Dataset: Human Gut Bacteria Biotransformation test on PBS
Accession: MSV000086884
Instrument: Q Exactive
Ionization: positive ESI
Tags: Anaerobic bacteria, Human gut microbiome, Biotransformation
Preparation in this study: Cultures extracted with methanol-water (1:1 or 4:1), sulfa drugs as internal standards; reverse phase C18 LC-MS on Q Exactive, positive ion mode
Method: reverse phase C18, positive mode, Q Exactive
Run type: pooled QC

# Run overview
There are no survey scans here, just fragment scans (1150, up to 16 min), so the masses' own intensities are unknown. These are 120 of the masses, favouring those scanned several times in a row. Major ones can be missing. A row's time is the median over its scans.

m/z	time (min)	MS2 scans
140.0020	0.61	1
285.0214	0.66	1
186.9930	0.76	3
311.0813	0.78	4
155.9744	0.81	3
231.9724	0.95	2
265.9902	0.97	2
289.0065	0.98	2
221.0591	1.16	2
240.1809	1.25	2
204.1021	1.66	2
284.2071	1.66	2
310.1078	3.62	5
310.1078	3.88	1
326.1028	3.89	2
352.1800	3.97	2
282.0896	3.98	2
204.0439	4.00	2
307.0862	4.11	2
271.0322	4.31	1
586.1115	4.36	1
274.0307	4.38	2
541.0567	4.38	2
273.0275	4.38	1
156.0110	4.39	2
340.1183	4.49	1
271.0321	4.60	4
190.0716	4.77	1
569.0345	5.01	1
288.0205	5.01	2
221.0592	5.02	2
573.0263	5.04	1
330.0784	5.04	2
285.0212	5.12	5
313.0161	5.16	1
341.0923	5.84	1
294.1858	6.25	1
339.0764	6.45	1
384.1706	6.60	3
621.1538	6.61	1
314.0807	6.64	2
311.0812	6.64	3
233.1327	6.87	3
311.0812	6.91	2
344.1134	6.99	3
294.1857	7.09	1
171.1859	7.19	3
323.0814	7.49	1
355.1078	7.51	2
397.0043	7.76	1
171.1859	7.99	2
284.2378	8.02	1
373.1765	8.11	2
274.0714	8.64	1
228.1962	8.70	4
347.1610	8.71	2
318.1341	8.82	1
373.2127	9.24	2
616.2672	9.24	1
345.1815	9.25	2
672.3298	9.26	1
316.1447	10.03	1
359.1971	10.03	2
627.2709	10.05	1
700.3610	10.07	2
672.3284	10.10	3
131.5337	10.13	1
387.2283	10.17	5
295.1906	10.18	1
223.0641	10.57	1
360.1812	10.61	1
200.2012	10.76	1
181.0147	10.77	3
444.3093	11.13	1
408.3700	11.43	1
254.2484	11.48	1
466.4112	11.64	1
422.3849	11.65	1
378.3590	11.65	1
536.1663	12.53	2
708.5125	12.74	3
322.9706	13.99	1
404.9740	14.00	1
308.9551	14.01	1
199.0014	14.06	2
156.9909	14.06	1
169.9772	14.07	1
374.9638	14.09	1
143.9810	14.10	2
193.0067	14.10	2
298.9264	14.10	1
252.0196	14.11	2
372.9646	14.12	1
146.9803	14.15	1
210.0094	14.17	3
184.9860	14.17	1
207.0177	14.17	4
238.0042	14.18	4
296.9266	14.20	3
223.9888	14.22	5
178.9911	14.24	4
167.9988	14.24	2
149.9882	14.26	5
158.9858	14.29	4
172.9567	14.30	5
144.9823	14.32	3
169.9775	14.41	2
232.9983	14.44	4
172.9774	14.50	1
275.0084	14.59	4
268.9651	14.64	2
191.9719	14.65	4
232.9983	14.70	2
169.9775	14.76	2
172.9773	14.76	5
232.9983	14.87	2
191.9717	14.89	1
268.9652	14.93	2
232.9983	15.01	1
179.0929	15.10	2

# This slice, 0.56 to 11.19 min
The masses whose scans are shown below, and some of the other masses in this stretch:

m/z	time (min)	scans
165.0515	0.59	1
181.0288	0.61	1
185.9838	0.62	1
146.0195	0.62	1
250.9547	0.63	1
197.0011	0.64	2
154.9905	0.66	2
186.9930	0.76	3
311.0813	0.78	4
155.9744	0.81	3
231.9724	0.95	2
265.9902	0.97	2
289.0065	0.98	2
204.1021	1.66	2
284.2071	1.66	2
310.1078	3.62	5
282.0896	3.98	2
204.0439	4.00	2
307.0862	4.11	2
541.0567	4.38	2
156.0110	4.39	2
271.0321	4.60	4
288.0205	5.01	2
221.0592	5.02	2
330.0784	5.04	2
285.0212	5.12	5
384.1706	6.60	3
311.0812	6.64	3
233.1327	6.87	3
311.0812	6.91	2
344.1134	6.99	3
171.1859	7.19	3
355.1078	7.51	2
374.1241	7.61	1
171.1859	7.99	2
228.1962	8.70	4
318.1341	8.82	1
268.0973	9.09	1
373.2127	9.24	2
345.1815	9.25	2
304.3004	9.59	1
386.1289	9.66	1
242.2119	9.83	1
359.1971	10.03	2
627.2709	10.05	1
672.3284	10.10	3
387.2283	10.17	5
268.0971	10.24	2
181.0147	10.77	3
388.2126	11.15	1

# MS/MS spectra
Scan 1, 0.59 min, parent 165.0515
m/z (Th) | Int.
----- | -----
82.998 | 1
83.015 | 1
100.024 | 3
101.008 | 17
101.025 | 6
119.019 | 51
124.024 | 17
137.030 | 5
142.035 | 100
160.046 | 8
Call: Likely magnesium adduct ion: MgC6H9N2O2+. Estimated probability 0.94.

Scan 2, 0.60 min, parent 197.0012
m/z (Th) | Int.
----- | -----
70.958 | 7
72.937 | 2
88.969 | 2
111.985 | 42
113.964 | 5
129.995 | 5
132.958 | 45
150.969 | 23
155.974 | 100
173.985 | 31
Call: Likely inorganic or metal-containing ion. Estimated probability 0.80.

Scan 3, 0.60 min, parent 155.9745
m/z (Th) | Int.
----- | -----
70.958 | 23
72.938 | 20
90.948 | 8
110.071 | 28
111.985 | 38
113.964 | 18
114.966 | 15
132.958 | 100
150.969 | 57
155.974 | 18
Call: Likely inorganic or metal-containing ion. Estimated probability 0.80.

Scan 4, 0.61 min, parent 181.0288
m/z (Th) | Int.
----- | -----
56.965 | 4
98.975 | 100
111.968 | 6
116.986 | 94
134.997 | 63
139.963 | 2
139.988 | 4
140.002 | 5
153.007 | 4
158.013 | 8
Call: Likely inorganic or metal-containing ion. Estimated probability 0.80.

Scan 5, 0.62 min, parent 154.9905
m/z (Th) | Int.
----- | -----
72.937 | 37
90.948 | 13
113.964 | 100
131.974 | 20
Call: Likely inorganic or metal-containing ion. Estimated probability 0.80.

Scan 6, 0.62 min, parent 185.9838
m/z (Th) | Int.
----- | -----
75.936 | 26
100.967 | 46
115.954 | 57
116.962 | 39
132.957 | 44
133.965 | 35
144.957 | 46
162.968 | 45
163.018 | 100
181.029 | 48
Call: Likely inorganic or metal-containing ion. Estimated probability 0.80.

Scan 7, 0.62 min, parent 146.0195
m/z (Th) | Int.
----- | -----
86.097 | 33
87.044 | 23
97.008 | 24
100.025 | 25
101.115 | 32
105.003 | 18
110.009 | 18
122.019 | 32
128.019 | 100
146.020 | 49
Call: Not annotated.

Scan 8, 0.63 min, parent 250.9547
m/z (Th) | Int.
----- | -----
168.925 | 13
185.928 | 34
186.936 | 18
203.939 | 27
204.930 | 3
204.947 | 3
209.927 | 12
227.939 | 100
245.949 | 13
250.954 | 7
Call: Likely inorganic or metal-containing ion. Estimated probability 0.80.

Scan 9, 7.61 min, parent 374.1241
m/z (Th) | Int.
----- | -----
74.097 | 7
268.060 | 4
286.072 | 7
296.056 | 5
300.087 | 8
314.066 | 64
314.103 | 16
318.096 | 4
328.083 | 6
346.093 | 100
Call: Best ion formula, uncertain: C19H20NO7+. Estimated probability 0.82.
Assigned peaks: 346.093 C17H16NO7+ loss of C2H4 | 328.083 C17H14NO6+ loss of C2H6O | 314.103 C17H16NO5+ loss of C2H4O2 | 314.066 C16H12NO6+ loss of C3H8O | 300.087 C16H14NO5+ loss of C3H6O2 | 296.056 C16H10NO5+ | 286.072 C15H12NO5+ loss of C4H8O2 | 268.060 C15H10NO4+ | 74.097 C4H12N+

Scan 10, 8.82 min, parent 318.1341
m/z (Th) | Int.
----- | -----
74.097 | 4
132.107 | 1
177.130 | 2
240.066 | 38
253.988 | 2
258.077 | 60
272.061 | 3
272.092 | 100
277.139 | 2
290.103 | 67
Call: C17H20NO5+; most likely C17H19NO5 as [M+H]+. No structure assigned. Estimated probability 0.98.
Assigned peaks: 290.103 C15H16NO5+ loss of C2H4 | 272.092 C15H14NO4+ loss of C2H6O | 258.077 C14H12NO4+ loss of C3H8O | 240.066 C14H10NO3+ | 74.097 C4H12N+

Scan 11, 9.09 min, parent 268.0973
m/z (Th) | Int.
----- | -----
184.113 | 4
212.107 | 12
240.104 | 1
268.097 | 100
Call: The ion is C16H14NO3+. Estimated probability 1.00. Likely class: Coumarins and derivatives.
Assigned peaks: 268.097 C16H14NO3+ precursor | 212.107 C14H14NO+ loss of C2O2 | 184.113 C13H14N+ loss of C3O3

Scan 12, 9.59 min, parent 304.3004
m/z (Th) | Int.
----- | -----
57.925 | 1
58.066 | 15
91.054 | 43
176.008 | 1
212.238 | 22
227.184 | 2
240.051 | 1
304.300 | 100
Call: The ion is C21H38N+. Estimated probability 1.00.
Assigned peaks: 304.300 C21H38N+ precursor | 212.238 C14H30N+ loss of C7H8 | 91.054 C7H7+ | 58.066 C3H8N+

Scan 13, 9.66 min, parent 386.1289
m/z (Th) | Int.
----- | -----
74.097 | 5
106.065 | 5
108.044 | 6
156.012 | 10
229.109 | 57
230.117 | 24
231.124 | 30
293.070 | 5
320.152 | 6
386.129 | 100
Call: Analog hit: Sulfapyrazole | Cc1cc(NS(=O)(=O)c2ccc(N)cc2)n(-c2ccccc2)n1 | [M+H]+ | delta +57.0215 | +C2H3NO. That gives C18H19N5O3S ([M+H]+). Treat the relationship as a lead only.
Assigned peaks: 386.129 C18H20N5O3S+ precursor | 293.070 C12H13N4O3S+ loss of C6H7N | 231.124 C12H15N4O+ | 229.109 C12H13N4O+ | 156.012 C6H6NO2S+ | 108.044 C6H6NO+ | 106.065 C7H8N+

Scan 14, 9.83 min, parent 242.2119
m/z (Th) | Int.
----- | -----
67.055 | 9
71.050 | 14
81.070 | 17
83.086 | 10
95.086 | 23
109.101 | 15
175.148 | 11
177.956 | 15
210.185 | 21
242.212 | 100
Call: The ion is C14H28NO2+. Estimated probability 0.98.
Assigned peaks: 242.212 C14H28NO2+ precursor | 210.185 C13H24NO+ loss of CH4O | 175.148 C13H19+ | 109.101 C8H13+ | 95.086 C7H11+ | 83.086 C6H11+ | 81.070 C6H9+ | 71.050 C4H7O+ | 67.055 C5H7+

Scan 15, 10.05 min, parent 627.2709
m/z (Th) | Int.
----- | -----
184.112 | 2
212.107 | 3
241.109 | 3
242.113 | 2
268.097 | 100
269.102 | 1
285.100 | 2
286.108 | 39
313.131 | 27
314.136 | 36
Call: The ion is C36H39N2O8+. Estimated probability 0.99.
Assigned peaks: 314.136 C15H22O7+• | 313.131 C18H19NO4+• | 286.108 C16H16NO4+ | 268.097 C16H14NO3+

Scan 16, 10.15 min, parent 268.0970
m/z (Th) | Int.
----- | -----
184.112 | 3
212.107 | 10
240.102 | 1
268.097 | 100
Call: The ion is C16H14NO3+. Estimated probability 1.00.
Assigned peaks: 268.097 C16H14NO3+ precursor | 240.102 C15H14NO2+ loss of CO | 212.107 C14H14NO+ loss of C2O2 | 184.112 C13H14N+ loss of C3O3

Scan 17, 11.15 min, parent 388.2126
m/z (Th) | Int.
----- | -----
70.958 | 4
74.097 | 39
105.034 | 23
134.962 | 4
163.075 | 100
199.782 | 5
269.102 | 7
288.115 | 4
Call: The ion is C22H30NO5+. Estimated probability 0.90.
Assigned peaks: 163.075 C10H11O2+ | 105.034 C7H5O+ | 74.097 C4H12N+

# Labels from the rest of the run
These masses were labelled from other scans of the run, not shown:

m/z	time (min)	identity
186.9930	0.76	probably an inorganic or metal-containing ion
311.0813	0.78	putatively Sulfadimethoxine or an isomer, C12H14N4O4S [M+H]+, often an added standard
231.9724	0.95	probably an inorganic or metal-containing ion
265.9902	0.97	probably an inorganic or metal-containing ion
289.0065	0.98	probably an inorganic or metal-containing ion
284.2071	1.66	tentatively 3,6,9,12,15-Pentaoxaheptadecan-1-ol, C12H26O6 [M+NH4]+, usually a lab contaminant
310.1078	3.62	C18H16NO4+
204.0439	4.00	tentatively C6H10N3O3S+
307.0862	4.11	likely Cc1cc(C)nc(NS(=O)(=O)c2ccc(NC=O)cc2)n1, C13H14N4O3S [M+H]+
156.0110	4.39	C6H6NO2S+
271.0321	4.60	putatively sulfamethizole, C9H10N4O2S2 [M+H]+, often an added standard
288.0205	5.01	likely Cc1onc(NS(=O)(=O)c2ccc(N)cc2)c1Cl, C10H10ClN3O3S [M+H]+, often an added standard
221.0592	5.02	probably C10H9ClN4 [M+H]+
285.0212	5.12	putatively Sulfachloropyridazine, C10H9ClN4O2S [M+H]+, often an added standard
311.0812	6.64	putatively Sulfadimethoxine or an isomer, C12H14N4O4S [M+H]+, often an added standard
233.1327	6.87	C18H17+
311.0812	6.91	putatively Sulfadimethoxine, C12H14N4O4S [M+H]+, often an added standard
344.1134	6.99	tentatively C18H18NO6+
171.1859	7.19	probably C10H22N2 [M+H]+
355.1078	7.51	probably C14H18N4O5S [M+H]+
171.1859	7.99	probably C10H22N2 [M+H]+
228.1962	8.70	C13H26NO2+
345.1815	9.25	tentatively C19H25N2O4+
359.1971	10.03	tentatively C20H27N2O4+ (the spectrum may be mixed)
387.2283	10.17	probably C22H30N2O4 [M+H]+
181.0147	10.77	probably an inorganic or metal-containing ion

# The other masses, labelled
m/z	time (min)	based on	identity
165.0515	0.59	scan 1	probably a magnesium adduct ion
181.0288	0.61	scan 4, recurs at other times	probably an inorganic or metal-containing ion (perhaps background, or a peak's tail)
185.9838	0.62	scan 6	probably an inorganic or metal-containing ion
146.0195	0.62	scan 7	unassigned
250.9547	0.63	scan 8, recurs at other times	probably an inorganic or metal-containing ion (perhaps background, or a peak's tail)
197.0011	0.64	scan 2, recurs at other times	probably an inorganic or metal-containing ion (perhaps background, or a peak's tail)
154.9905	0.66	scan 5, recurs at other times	probably an inorganic or metal-containing ion (perhaps background, or a peak's tail)
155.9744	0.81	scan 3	probably an inorganic or metal-containing ion
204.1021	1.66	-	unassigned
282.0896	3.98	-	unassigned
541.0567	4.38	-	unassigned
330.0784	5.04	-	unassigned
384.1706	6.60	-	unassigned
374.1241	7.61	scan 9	tentatively C19H20NO7+
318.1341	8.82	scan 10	probably C17H19NO5 [M+H]+
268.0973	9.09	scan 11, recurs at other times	C16H14NO3+ (perhaps background, or a peak's tail)
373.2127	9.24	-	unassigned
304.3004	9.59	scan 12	C21H38N+
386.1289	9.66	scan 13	probably C18H19N5O3S [M+H]+
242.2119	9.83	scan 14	C14H28NO2+
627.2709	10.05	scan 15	C36H39N2O8+
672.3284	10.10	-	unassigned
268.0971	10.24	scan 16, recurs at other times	C16H14NO3+ (perhaps background, or a peak's tail)
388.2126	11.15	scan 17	C22H30NO5+